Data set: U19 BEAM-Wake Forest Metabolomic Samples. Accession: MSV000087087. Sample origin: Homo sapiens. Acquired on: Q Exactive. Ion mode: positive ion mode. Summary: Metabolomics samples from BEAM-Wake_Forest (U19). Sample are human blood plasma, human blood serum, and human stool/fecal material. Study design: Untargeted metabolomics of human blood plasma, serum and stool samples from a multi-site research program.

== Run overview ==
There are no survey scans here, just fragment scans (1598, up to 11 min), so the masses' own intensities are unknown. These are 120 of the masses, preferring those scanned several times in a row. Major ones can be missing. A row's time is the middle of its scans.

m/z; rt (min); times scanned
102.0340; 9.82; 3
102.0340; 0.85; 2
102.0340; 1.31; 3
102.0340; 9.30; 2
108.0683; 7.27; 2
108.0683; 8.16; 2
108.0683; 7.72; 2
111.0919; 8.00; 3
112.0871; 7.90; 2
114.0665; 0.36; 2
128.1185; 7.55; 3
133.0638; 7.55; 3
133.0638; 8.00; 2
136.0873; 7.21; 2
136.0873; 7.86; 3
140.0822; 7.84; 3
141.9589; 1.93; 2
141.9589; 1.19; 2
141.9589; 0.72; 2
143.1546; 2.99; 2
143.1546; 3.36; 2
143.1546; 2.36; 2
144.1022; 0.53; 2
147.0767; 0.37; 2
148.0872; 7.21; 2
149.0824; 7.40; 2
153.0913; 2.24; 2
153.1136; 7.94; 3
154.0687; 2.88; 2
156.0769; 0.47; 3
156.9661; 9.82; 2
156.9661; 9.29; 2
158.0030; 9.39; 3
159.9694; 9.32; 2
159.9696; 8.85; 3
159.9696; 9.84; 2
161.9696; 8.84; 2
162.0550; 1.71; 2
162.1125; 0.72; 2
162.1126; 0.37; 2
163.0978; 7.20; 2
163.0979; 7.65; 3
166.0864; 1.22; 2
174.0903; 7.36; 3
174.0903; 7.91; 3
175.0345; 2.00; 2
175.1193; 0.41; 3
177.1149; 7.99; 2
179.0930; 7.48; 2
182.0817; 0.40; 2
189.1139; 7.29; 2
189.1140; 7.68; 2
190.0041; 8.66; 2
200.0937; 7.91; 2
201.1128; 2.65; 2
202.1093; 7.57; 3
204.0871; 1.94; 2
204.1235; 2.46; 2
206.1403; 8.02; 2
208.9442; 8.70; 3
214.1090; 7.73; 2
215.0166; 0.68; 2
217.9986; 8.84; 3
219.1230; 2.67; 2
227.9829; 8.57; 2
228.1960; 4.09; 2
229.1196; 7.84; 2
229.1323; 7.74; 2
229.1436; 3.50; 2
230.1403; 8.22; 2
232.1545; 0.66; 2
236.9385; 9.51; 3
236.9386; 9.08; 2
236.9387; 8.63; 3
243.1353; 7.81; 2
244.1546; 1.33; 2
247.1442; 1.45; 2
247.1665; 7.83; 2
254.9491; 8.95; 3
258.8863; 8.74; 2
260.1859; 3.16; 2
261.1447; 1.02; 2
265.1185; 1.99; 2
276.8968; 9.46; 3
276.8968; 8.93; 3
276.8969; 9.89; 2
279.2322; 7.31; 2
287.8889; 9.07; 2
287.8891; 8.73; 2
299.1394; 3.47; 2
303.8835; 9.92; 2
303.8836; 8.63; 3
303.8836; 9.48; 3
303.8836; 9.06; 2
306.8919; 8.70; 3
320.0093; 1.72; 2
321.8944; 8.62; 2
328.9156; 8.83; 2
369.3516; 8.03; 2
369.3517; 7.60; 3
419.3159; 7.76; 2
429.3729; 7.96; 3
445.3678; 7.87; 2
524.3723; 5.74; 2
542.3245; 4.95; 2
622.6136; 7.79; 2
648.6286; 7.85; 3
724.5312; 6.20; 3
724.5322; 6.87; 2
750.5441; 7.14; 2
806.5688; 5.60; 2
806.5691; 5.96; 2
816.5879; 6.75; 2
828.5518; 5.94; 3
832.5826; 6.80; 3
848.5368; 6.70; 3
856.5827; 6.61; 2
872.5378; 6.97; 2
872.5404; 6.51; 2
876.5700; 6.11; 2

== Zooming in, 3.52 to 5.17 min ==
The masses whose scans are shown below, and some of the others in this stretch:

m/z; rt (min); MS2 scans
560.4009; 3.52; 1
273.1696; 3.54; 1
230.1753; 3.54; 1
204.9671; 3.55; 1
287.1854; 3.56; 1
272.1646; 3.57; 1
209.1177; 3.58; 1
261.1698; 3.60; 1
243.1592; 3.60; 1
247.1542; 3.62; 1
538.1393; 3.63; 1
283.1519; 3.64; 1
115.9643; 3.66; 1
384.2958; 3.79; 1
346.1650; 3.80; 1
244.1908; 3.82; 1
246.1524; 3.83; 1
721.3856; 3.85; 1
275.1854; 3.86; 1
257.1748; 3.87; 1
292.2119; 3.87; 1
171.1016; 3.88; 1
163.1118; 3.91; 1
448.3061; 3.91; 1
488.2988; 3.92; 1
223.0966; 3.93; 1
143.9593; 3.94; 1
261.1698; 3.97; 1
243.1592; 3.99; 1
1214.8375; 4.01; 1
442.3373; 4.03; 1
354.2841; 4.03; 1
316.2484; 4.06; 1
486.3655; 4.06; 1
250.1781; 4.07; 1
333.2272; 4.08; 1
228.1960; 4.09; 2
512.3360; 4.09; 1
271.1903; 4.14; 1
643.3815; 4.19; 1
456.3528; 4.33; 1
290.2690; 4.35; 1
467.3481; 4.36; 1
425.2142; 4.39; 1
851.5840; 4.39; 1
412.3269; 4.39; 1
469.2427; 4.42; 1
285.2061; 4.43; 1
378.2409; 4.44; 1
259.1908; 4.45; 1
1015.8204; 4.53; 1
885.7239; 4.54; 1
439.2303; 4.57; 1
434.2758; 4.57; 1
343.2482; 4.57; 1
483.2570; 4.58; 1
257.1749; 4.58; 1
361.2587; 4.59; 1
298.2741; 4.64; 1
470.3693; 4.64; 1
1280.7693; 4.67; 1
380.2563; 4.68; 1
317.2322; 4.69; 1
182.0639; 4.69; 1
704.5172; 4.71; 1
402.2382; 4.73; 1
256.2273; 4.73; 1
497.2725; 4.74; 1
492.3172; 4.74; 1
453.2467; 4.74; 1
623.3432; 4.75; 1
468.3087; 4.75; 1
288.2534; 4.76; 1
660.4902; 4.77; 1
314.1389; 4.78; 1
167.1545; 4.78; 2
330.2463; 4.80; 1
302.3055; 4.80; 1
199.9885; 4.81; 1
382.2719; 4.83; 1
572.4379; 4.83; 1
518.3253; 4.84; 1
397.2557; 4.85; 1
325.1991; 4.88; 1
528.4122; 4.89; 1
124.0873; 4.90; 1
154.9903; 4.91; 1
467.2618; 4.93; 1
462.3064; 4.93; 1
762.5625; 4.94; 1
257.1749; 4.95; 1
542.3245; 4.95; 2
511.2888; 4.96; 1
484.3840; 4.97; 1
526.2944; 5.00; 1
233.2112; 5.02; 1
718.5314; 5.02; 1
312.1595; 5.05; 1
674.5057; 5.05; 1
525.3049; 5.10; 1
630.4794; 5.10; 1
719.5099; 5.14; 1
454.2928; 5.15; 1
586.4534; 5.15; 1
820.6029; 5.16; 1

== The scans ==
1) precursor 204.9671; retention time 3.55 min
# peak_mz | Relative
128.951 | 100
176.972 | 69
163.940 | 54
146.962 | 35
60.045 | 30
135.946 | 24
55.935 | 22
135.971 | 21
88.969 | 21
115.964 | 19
Likely inorganic or metal-containing ion.

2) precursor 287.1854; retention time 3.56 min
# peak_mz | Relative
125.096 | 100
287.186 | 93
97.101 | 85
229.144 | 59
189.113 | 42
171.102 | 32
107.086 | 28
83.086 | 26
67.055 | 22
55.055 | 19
Ion formula probably C15H27O5+.
Annotated peaks: m/z 287.186 C15H27O5+ (precursor); m/z 229.144 C12H21O4+ (C3H6O lost); m/z 189.113 C9H17O4+ (C6H10O lost); m/z 171.102 C9H15O3+; m/z 125.096 C8H13O+; m/z 107.086 C8H11+; m/z 97.101 C7H13+; m/z 83.086 C6H11+; m/z 67.055 C5H7+; m/z 55.055 C4H7+

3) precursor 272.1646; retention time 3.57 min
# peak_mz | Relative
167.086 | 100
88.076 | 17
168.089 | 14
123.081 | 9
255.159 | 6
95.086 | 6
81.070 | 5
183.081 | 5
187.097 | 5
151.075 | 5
Composition C17H22NO2+; not identified further. Likely class: Benzene and substituted derivatives.
Chance of each structure: Diphenhydramine-N-oxide, C[N+](C)([O-])CCOC(c1ccccc1)c1ccccc1 as [M+H]+, p=0.16; (4-phenylphenyl)methyl butanoate, CCCC(=O)OCc1ccc(-c2ccccc2)cc1 as [M+NH4]+, p=0.10; something else, p=0.74
Annotated peaks: m/z 183.081 C13H11O+ (C4H11NO lost); m/z 167.086 C13H11+; m/z 151.075 C9H11O2+; m/z 123.081 C8H11O+; m/z 95.086 C7H11+; m/z 88.076 C4H10NO+; m/z 81.070 C6H9+

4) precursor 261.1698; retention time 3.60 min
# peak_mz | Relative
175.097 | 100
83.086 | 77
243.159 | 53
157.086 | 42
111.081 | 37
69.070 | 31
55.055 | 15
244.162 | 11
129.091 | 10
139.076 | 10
C13H25O5+; most likely C13H24O5 as [M+H]+. No structure assigned. Likely class: Hydroxy acids and derivatives.
Chance of each structure for C13H24O5 [M+H]+: CC(C)(CO)COC(=O)CCCCCCC(=O)O (in silico), p=0.12; 8-(5-hydroxypentoxy)-8-oxooctanoic acid, O=C(O)CCCCCCC(=O)OCCCCCO, p=0.06; something else, p=0.82
Annotated peaks: m/z 243.159 C13H23O4+ (H2O lost); m/z 175.097 C8H15O4+ (C5H10O lost); m/z 157.086 C8H13O3+; m/z 139.076 C8H11O2+; m/z 129.091 C7H13O2+; m/z 111.081 C7H11O+; m/z 83.086 C6H11+; m/z 69.070 C5H9+; m/z 55.055 C4H7+

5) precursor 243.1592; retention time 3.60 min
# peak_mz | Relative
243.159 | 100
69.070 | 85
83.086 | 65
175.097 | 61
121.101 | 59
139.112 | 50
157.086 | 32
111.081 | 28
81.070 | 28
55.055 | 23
Elutes with scan 4, and together they fit one molecule, C13H24O5, as [M+H]+ there and [M+H-H2O]+ here. The ion is then C13H23O4+.
Annotated peaks: m/z 243.159 C13H23O4+ (precursor); m/z 175.097 C8H15O4+ (C5H8 lost); m/z 157.086 C8H13O3+ (C5H10O lost); m/z 139.112 C9H15O+; m/z 121.101 C9H13+; m/z 111.081 C7H11O+; m/z 83.086 C6H11+; m/z 81.070 C6H9+; m/z 69.070 C5H9+; m/z 55.055 C4H7+

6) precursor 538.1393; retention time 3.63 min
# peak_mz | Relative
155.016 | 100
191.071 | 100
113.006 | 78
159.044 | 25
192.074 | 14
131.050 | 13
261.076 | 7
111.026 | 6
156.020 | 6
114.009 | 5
Formula: undetermined. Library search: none.

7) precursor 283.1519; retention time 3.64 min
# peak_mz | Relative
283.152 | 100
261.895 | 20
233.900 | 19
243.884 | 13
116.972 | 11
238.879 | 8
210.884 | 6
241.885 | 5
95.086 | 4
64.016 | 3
Appears at about the same time as scan 4, and together they fit one molecule, C13H24O5, as [M+H]+ there and [M+Na]+ here. So this ion is probably C13H24NaO5+.

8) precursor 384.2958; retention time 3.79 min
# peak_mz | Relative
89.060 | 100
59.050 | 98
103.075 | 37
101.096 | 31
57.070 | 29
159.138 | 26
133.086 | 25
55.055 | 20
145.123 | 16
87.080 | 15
C18H42NO7+; most likely C18H38O7 as [M+NH4]+. No structure assigned. Likely class: Organooxygen compounds.
Chance of each structure for C18H38O7 [M+NH4]+: CCCCOCCCOCCOCCOCCOCCOCCOC (in silico), p=0.07; CCCCCOCCOCCOCCOCCOCCOCCOC, p=0.06; something else, p=0.87
Annotated peaks: m/z 159.138 C9H19O2+; m/z 145.123 C8H17O2+; m/z 133.086 C6H13O3+; m/z 103.075 C5H11O2+; m/z 101.096 C6H13O+; m/z 89.060 C4H9O2+; m/z 87.080 C5H11O+; m/z 59.050 C3H7O+; m/z 57.070 C4H9+; m/z 55.055 C4H7+

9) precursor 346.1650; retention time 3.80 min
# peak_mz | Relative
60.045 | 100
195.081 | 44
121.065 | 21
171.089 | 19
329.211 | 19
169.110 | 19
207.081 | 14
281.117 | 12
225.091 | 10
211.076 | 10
C19H24NO5+; most likely C19H23NO5 as [M+H]+. No structure assigned.
Annotated peaks: m/z 281.117 C18H17O3+; m/z 225.091 C15H13O2+; m/z 211.076 C14H11O2+; m/z 195.081 C14H11O+; m/z 121.065 C8H9O+; m/z 60.045 C2H6NO+

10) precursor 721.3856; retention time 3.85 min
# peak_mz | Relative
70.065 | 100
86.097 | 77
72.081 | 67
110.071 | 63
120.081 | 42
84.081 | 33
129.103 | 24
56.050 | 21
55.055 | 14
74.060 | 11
Fragments with one fitting formula: 129.103 C6H13N2O+, 120.081 C8H10N+, 110.071 C5H8N3+, 86.097 C5H12N+, 84.081 C5H10N+, 74.060 C3H8NO+, 72.081 C4H10N+, 70.065 C4H8N+, 56.050 C3H6N+, 55.055 C4H7+. Possible markers: 120.081 (phenylalanine immonium), 110.071 (histidine immonium), 86.097 (leucine or isoleucine immonium). Formula: undetermined. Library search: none.

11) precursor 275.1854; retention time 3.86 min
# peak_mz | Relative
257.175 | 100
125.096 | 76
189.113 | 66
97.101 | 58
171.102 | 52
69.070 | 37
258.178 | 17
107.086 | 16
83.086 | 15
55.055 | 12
C14H27O5+; most likely C14H26O5 as [M+H]+. No structure assigned. Likely class: Hydroxy acids and derivatives.
Annotated peaks: m/z 257.175 C14H25O4+ (H2O lost); m/z 189.113 C9H17O4+ (C5H10O lost); m/z 171.102 C9H15O3+; m/z 125.096 C8H13O+; m/z 107.086 C8H11+; m/z 97.101 C7H13+; m/z 83.086 C6H11+; m/z 69.070 C5H9+; m/z 55.055 C4H7+

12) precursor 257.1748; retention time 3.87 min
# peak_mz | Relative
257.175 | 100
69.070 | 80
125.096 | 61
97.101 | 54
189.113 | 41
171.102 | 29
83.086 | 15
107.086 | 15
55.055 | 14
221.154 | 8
Elutes with scan 11, and together they fit one molecule, C14H26O5, as [M+H]+ there and [M+H-H2O]+ here. That would make the ion C14H25O4+.
Annotated peaks: m/z 257.175 C14H25O4+ (precursor); m/z 221.154 C14H21O2+ (2 H2O lost); m/z 189.113 C9H17O4+ (C5H8 lost); m/z 171.102 C9H15O3+ (C5H10O lost); m/z 125.096 C8H13O+; m/z 107.086 C8H11+; m/z 97.101 C7H13+; m/z 83.086 C6H11+; m/z 69.070 C5H9+; m/z 55.055 C4H7+

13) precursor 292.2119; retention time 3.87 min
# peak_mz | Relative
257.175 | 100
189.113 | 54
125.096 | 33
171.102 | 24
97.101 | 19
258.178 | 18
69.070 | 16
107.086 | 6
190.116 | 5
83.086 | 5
Comes out with scan 11, and together they fit one molecule, C14H26O5, as [M+H]+ there and [M+NH4]+ here. [M+NH4]+ of C14H26O5; best candidate, uncertain: neopentyl glycol azelate, CC(C)(CO)COC(=O)CCCCCCCC(=O)O. Likely class: Hydroxy acids and derivatives.
Chance of each structure for C14H26O5 [M+NH4]+: neopentyl glycol azelate, CC(C)(CO)COC(=O)CCCCCCCC(=O)O, p=0.54; 9-(5-hydroxypentoxy)-9-oxononanoic acid, O=C(O)CCCCCCCC(=O)OCCCCCO, p=0.04; something else, p=0.42
Annotated peaks: m/z 257.175 C14H25O4+ (H2O + NH3 lost); m/z 189.113 C9H17O4+; m/z 125.096 C8H13O+; m/z 107.086 C8H11+; m/z 97.101 C7H13+; m/z 83.086 C6H11+; m/z 69.070 C5H9+

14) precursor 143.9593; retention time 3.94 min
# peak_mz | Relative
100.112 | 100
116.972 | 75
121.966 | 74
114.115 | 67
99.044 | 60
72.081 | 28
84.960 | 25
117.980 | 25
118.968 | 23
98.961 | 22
Formula: undetermined. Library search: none.

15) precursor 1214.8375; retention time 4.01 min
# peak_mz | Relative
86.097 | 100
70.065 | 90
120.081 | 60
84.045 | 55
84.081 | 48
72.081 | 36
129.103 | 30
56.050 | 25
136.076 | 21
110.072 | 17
Fragments with one fitting formula: 136.076 C8H10NO+, 129.103 C6H13N2O+, 120.081 C8H10N+, 110.072 C5H8N3+, 86.097 C5H12N+, 84.081 C5H10N+, 84.045 C4H6NO+, 72.081 C4H10N+, 70.065 C4H8N+, 56.050 C3H6N+. Possible markers: 136.076 (tyrosine immonium), 120.081 (phenylalanine immonium), 110.072 (histidine immonium). Formula: undetermined. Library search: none.

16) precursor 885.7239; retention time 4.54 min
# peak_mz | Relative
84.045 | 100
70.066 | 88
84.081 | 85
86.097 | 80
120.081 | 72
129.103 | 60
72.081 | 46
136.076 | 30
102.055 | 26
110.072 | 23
Fragments with one fitting formula: 136.076 C8H10NO+, 129.103 C6H13N2O+, 120.081 C8H10N+, 110.072 C5H8N3+, 102.055 C4H8NO2+, 86.097 C5H12N+, 84.081 C5H10N+, 84.045 C4H6NO+, 72.081 C4H10N+, 70.066 C4H8N+. Possible markers: 136.076 (tyrosine immonium), 120.081 (phenylalanine immonium), 110.072 (histidine immonium). Formula: undetermined. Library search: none.

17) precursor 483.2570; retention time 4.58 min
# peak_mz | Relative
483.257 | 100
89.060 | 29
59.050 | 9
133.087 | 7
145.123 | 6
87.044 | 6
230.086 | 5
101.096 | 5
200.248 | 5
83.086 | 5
C23H40NaO9+; most likely C23H40O9 as [M+Na]+. No structure assigned. This scan alone may not settle the call.
Annotated peaks: m/z 483.257 C23H40NaO9+ (precursor); m/z 145.123 C8H17O2+; m/z 133.087 C6H13O3+; m/z 101.096 C6H13O+; m/z 89.060 C4H9O2+; m/z 87.044 C4H7O2+; m/z 83.086 C6H11+; m/z 59.050 C3H7O+

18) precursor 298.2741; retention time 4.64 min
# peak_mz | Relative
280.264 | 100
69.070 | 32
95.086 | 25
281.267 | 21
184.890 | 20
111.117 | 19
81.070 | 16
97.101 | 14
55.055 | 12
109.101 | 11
Tentatively the lipid SPB 18:2;O2 (C18H35NO2, [M+H]+).
Annotated peaks: m/z 280.264 C18H34NO+ (H2O lost); m/z 111.117 C8H15+; m/z 109.101 C8H13+; m/z 97.101 C7H13+; m/z 95.086 C7H11+; m/z 81.070 C6H9+; m/z 69.070 C5H9+; m/z 55.055 C4H7+

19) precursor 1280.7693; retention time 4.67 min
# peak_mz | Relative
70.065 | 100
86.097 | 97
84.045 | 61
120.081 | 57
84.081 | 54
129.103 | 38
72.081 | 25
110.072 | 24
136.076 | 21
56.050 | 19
Fragments with one fitting formula: 136.076 C8H10NO+, 129.103 C6H13N2O+, 120.081 C8H10N+, 110.072 C5H8N3+, 86.097 C5H12N+, 84.081 C5H10N+, 84.045 C4H6NO+, 72.081 C4H10N+, 70.065 C4H8N+, 56.050 C3H6N+. Possible markers: 136.076 (tyrosine immonium), 120.081 (phenylalanine immonium), 110.072 (histidine immonium). Formula: undetermined. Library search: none.

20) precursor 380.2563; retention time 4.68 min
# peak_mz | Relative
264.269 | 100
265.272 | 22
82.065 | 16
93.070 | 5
Likely the lipid SPBP 18:1;O2 (C18H38NO5P, [M+H]+). Much of the strong signal is not assigned to this ion.

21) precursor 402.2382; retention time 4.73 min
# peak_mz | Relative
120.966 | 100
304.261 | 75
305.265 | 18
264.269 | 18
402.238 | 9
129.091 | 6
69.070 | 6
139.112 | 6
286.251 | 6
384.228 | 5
Elutes with scan 20, and the two masses fit one molecule, C18H38NO5P, as [M+H]+ there and [M+Na]+ here. The ion is then C18H38NNaO5P+.

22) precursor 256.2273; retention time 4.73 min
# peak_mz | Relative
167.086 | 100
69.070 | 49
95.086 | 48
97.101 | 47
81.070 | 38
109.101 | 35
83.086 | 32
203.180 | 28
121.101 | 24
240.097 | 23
C15H30NO2+; most likely C15H26O2 as [M+NH4]+. No structure assigned. This scan alone may not settle the call.
Annotated peaks: m/z 203.180 C15H23+ (2 H2O + NH3 lost); m/z 121.101 C9H13+; m/z 109.101 C8H13+; m/z 97.101 C7H13+; m/z 95.086 C7H11+; m/z 83.086 C6H11+; m/z 81.070 C6H9+; m/z 69.070 C5H9+

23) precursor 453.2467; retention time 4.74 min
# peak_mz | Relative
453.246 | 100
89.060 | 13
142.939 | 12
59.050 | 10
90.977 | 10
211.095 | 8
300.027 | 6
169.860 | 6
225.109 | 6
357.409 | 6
C22H38NaO8+; most likely C22H38O8 as [M+Na]+. No structure assigned. Another ion of the same compound would help confirm this.
Annotated peaks: m/z 453.246 C22H38NaO8+ (precursor); m/z 225.109 C10H18NaO4+; m/z 211.095 C9H16NaO4+; m/z 89.060 C4H9O2+; m/z 59.050 C3H7O+

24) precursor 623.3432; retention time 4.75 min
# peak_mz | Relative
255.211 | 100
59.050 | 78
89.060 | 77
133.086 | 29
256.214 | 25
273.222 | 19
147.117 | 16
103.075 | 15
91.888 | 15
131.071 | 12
Ion formula probably C33H51O11+.
Annotated peaks: m/z 273.222 C19H29O+; m/z 255.211 C19H27+; m/z 147.117 C11H15+; m/z 133.086 C6H13O3+; m/z 131.071 C6H11O3+; m/z 103.075 C5H11O2+; m/z 89.060 C4H9O2+; m/z 59.050 C3H7O+

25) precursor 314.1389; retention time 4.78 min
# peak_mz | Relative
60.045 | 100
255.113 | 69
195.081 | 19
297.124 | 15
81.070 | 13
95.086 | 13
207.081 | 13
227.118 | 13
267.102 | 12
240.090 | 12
Ion formula probably C18H20NO4+.
Annotated peaks: m/z 267.102 C17H15O3+ (CH5NO lost); m/z 207.081 C15H11O+; m/z 195.081 C14H11O+; m/z 95.086 C7H11+; m/z 81.070 C6H9+; m/z 60.045 C2H6NO+

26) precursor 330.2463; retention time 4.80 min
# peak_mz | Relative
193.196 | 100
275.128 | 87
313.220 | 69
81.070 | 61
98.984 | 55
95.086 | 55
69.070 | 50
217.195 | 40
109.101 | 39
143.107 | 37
Mass differences fit NH3 to 313.220. Fragments with one fitting formula: 143.107 C8H15O2+, 109.101 C8H13+, 95.086 C7H11+, 81.070 C6H9+, 69.070 C5H9+. Formula: undetermined. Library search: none.

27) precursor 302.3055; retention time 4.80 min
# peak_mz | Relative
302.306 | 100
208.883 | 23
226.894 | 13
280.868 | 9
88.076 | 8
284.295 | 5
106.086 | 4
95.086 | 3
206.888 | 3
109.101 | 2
Composition C18H40NO2+; not identified further.

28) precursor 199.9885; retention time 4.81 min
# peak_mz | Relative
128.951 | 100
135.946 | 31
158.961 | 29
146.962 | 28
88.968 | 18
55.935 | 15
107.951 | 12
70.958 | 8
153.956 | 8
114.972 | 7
Likely inorganic or metal-containing ion.

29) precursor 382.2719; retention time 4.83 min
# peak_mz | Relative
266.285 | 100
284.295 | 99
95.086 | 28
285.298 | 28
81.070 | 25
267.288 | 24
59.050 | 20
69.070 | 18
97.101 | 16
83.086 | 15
Likely the lipid SPBP 18:0;O2 (C18H40NO5P, [M+H]+).
Annotated peaks: m/z 284.295 C18H38NO+ (H3PO4 lost); m/z 97.101 C7H13+; m/z 95.086 C7H11+; m/z 83.086 C6H11+; m/z 81.070 C6H9+; m/z 69.070 C5H9+; m/z 59.050 C3H7O+

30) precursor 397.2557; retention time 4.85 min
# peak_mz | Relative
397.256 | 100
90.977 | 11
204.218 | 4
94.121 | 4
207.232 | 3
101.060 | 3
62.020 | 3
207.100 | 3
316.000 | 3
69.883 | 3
Composition C20H38NaO6+; not identified further. Another ion of the same compound would help confirm this.

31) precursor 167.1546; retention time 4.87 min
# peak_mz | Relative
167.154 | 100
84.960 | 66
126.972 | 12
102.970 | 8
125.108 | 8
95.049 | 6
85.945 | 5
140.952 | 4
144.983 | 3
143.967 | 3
Ion formula probably C10H19N2+. The call may need more than this one scan.

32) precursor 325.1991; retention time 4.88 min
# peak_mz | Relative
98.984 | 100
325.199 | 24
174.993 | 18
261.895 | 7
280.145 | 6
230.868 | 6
C16H30NaO5+; most likely C16H30O5 as [M+Na]+. No structure assigned. Another ion of the same compound would help confirm this.

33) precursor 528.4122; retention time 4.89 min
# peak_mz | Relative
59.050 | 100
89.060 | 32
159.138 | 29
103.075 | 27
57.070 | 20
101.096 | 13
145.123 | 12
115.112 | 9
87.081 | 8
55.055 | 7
C26H58NO9+; most likely C26H54O9 as [M+NH4]+. No structure assigned. Likely class: Organooxygen compounds.
Annotated peaks: m/z 159.138 C9H19O2+; m/z 145.123 C8H17O2+; m/z 115.112 C7H15O+; m/z 103.075 C5H11O2+; m/z 101.096 C6H13O+; m/z 89.060 C4H9O2+; m/z 87.081 C5H11O+; m/z 59.050 C3H7O+; m/z 57.070 C4H9+; m/z 55.055 C4H7+

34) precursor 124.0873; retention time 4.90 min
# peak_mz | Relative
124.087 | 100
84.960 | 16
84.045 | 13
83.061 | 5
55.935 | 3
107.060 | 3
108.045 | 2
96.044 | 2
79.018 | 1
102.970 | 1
Ion formula probably C6H10N3+. The call may need more than this one scan.

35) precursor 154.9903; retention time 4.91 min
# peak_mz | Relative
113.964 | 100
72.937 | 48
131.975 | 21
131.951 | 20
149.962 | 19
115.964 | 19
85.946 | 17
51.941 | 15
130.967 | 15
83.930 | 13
Likely inorganic or metal-containing ion.

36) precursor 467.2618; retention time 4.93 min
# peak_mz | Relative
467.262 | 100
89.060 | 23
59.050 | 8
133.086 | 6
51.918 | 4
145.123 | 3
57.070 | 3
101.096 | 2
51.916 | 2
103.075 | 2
C23H40NaO8+; most likely C23H40O8 as [M+Na]+. No structure assigned.
Annotated peaks: m/z 467.262 C23H40NaO8+ (precursor); m/z 145.123 C8H17O2+; m/z 133.086 C6H13O3+; m/z 103.075 C5H11O2+; m/z 101.096 C6H13O+; m/z 89.060 C4H9O2+; m/z 59.050 C3H7O+; m/z 57.070 C4H9+

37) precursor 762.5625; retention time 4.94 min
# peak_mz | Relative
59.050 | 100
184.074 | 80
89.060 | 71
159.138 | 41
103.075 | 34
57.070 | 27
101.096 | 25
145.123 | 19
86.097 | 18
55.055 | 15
Fragments with one fitting formula: 159.138 C9H19O2+, 145.123 C8H17O2+, 103.075 C5H11O2+, 101.096 C6H13O+, 89.060 C4H9O2+, 86.097 C5H12N+, 59.050 C3H7O+, 57.070 C4H9+, 55.055 C4H7+. Possible markers: 89.060 (polyethylene glycol unit). Formula: undetermined. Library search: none.

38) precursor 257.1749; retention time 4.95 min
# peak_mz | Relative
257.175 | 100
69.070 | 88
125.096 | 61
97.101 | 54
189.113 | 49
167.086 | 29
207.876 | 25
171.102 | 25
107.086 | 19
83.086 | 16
C14H25O4+; most likely C14H24O4 as [M+H]+. No structure assigned.
Chance of each structure for C14H24O4 [M+H]+: 1,7-dioxacyclohexadecane-8,16-dione, O=C1CCCCCCCC(=O)OCCCCCO1, p=0.21; 3,3-dimethyl-1,5-dioxacyclotetradecane-6,14-dione, CC1(C)COC(=O)CCCCCCCC(=O)OC1, p=0.21; something else, p=0.58
Annotated peaks: m/z 257.175 C14H25O4+ (precursor); m/z 189.113 C9H17O4+ (C5H8 lost); m/z 171.102 C9H15O3+ (C5H10O lost); m/z 125.096 C8H13O+; m/z 107.086 C8H11+; m/z 97.101 C7H13+; m/z 83.086 C6H11+; m/z 69.070 C5H9+

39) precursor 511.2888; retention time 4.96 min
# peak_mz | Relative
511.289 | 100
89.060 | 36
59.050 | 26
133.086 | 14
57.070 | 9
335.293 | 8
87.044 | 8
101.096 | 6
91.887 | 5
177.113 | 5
C25H44NaO9+; most likely C25H44O9 as [M+Na]+. No structure assigned. Another ion of the same compound would help confirm this.
Annotated peaks: m/z 511.289 C25H44NaO9+ (precursor); m/z 335.293 C20H40NaO2+; m/z 177.113 C8H17O4+; m/z 133.086 C6H13O3+; m/z 101.096 C6H13O+; m/z 89.060 C4H9O2+; m/z 87.044 C4H7O2+; m/z 59.050 C3H7O+; m/z 57.070 C4H9+

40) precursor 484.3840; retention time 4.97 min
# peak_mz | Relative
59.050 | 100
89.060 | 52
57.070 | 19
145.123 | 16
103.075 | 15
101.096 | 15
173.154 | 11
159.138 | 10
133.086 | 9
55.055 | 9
Fragments with one fitting formula: 173.154 C10H21O2+, 159.138 C9H19O2+, 145.123 C8H17O2+, 133.086 C6H13O3+, 103.075 C5H11O2+, 101.096 C6H13O+, 89.060 C4H9O2+, 59.050 C3H7O+, 57.070 C4H9+, 55.055 C4H7+. Possible markers: 89.060 (polyethylene glycol unit). Formula: undetermined. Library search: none.

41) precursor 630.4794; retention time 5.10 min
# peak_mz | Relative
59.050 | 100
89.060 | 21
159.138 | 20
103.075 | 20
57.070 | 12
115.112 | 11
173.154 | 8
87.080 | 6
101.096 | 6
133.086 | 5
C31H68NO11+; most likely C31H64O11 as [M+NH4]+. No structure assigned. Likely class: Organooxygen compounds.
Annotated peaks: m/z 173.154 C10H21O2+; m/z 159.138 C9H19O2+; m/z 133.086 C6H13O3+; m/z 115.112 C7H15O+; m/z 103.075 C5H11O2+; m/z 101.096 C6H13O+; m/z 89.060 C4H9O2+; m/z 87.080 C5H11O+; m/z 59.050 C3H7O+; m/z 57.070 C4H9+

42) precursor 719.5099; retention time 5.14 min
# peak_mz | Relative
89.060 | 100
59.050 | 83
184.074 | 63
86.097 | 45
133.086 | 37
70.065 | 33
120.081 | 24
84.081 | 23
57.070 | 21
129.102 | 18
Fragments with one fitting formula: 133.086 C6H13O3+, 129.102 C6H13N2O+, 120.081 C8H10N+, 89.060 C4H9O2+, 86.097 C5H12N+, 84.081 C5H10N+, 70.065 C4H8N+, 59.050 C3H7O+, 57.070 C4H9+. Possible markers: 133.086 (polyethylene glycol unit), 120.081 (phenylalanine immonium), 89.060 (polyethylene glycol unit). Formula: undetermined. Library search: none.

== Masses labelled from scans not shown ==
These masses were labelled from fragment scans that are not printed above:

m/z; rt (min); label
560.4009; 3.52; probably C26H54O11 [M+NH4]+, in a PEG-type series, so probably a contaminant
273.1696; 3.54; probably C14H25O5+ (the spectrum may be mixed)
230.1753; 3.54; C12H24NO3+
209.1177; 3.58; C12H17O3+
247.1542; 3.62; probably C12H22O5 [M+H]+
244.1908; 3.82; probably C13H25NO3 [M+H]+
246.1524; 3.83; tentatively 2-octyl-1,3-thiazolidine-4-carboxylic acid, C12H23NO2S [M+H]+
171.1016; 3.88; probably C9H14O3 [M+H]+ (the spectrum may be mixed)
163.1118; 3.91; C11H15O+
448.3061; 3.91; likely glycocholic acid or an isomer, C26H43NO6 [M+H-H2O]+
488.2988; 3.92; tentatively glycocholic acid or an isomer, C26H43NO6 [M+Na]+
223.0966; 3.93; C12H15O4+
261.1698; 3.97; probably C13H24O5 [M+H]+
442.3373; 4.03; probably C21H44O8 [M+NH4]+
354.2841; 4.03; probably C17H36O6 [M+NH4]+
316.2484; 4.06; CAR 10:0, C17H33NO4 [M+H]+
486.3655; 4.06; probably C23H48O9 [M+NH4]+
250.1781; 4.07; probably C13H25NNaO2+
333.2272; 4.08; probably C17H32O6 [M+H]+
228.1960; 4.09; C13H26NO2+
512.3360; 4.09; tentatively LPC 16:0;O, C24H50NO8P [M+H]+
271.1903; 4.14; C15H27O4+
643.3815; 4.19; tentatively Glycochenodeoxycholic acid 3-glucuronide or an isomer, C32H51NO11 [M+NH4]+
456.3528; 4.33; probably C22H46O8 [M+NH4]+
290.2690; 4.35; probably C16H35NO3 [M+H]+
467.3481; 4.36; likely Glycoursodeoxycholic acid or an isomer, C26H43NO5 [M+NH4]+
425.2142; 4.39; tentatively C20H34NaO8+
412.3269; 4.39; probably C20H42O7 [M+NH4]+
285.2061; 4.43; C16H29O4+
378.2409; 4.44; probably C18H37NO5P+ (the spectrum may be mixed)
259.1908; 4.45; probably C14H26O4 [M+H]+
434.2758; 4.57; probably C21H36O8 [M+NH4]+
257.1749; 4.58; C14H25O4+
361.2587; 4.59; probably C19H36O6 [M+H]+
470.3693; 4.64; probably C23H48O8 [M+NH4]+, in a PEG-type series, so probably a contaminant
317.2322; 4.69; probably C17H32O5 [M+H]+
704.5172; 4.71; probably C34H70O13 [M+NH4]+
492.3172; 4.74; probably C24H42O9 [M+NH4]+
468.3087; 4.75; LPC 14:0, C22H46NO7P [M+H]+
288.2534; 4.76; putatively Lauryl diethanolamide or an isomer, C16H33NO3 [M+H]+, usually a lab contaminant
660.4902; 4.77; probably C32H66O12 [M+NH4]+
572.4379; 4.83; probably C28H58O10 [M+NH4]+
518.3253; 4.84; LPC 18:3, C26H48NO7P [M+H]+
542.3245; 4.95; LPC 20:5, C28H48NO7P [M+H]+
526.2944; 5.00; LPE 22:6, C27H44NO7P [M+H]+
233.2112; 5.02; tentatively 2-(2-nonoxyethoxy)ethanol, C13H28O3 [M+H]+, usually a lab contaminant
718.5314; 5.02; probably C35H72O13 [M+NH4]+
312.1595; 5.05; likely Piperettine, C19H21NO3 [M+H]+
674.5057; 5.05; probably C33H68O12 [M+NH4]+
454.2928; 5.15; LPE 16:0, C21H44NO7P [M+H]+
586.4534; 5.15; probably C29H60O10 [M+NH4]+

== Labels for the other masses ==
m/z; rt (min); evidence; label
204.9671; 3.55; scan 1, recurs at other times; probably an inorganic or metal-containing ion (perhaps background, or a peak's tail)
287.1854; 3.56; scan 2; tentatively C15H27O5+
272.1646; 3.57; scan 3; C17H22NO2+
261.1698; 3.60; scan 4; probably C13H24O5 [M+H]+
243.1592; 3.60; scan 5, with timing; probably [M+H-H2O]+ of the molecule that gives 261.1698 (C13H24O5)
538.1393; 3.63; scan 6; unknown
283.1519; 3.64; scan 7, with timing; probably [M+Na]+ of the molecule that gives 261.1698 (C13H24O5)
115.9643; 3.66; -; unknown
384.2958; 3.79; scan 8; probably C18H38O7 [M+NH4]+
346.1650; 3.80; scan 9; probably C19H23NO5 [M+H]+
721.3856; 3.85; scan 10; unknown
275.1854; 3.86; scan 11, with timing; probably [M+H]+ of the molecule that gives 292.2119 (tentatively neopentyl glycol azelate), usually a lab contaminant
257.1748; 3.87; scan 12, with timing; probably [M+H-H2O]+ of the molecule that gives 292.2119 (tentatively neopentyl glycol azelate), usually a lab contaminant
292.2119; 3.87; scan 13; tentatively neopentyl glycol azelate, C14H26O5 [M+NH4]+, usually a lab contaminant
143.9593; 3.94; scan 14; unknown
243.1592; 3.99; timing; probably [M+H-H2O]+ of the molecule that gives 261.1698 (C13H24O5)
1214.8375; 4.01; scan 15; unknown
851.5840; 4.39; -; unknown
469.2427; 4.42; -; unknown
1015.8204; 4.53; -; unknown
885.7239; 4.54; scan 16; unknown
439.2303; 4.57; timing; probably [M+Na]+ of the molecule that gives 434.2758 (C21H36O8)
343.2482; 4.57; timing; probably [M+H-H2O]+ of the molecule that gives 361.2587 (C19H36O6)
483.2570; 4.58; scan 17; probably C23H40O9 [M+Na]+
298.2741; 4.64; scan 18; tentatively SPB 18:2;O2, C18H35NO2 [M+H]+
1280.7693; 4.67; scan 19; unknown
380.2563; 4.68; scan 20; likely SPBP 18:1;O2, C18H38NO5P [M+H]+ (the spectrum may be mixed)
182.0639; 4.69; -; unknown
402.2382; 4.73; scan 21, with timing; probably [M+Na]+ of the molecule that gives 380.2563 (likely SPBP 18:1;O2)
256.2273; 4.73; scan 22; probably C15H26O2 [M+NH4]+
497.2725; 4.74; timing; probably [M+Na]+ of the molecule that gives 492.3172 (C24H42O9)
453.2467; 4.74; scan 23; probably C22H38O8 [M+Na]+
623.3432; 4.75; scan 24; tentatively C33H51O11+
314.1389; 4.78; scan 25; tentatively C18H20NO4+
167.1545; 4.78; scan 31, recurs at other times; tentatively C10H19N2+ (perhaps background, or a peak's tail)
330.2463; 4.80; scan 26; unknown
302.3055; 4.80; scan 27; probably C18H40NO2+
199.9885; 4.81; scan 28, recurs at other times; probably an inorganic or metal-containing ion (perhaps background, or a peak's tail)
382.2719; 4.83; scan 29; likely SPBP 18:0;O2, C18H40NO5P [M+H]+
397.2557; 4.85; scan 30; probably C20H38NaO6+
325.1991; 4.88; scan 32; probably C16H30O5 [M+Na]+
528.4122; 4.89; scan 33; probably C26H54O9 [M+NH4]+
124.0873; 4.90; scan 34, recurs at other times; tentatively C6H10N3+ (perhaps background, or a peak's tail)
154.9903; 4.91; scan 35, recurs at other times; probably an inorganic or metal-containing ion (perhaps background, or a peak's tail)
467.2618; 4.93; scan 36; probably C23H40O8 [M+Na]+
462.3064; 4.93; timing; probably [M+NH4]+ of the molecule that gives 467.2618 (C23H40O8)
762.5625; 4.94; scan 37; unknown
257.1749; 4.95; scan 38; probably C14H24O4 [M+H]+
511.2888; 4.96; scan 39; probably C25H44O9 [M+Na]+
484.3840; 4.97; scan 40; unknown
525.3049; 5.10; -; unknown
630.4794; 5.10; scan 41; probably C31H64O11 [M+NH4]+
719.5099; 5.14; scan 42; unknown
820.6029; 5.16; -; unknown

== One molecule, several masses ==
- At 3.60 min, 3 masses probably come from one molecule, C13H24O5: 261.1698 [M+H]+, 283.1519 [M+Na]+ and 243.1592 [M+H-H2O]+.
- At 3.87 min, 3 masses probably come from one molecule, tentatively neopentyl glycol azelate (C14H26O5), usually a lab contaminant: 292.2119 [M+NH4]+, 275.1854 [M+H]+ and 257.1748 [M+H-H2O]+.
- At 3.97 min, 2 masses probably come from one molecule, C13H24O5: 261.1698 [M+H]+ and 243.1592 [M+H-H2O]+.
- At 4.57 min, 2 masses probably come from one molecule, C21H36O8: 434.2758 [M+NH4]+ and 439.2303 [M+Na]+.
- At 4.59 min, 2 masses probably come from one molecule, C19H36O6: 361.2587 [M+H]+ and 343.2482 [M+H-H2O]+.
- At 4.68 min, 2 masses probably come from one molecule, likely SPBP 18:1;O2 (C18H38NO5P): 380.2563 [M+H]+ and 402.2382 [M+Na]+.
- At 4.74 min, 2 masses probably come from one molecule, C24H42O9: 492.3172 [M+NH4]+ and 497.2725 [M+Na]+.
- At 4.93 min, 2 masses probably come from one molecule, C23H40O8: 467.2618 [M+Na]+ and 462.3064 [M+NH4]+.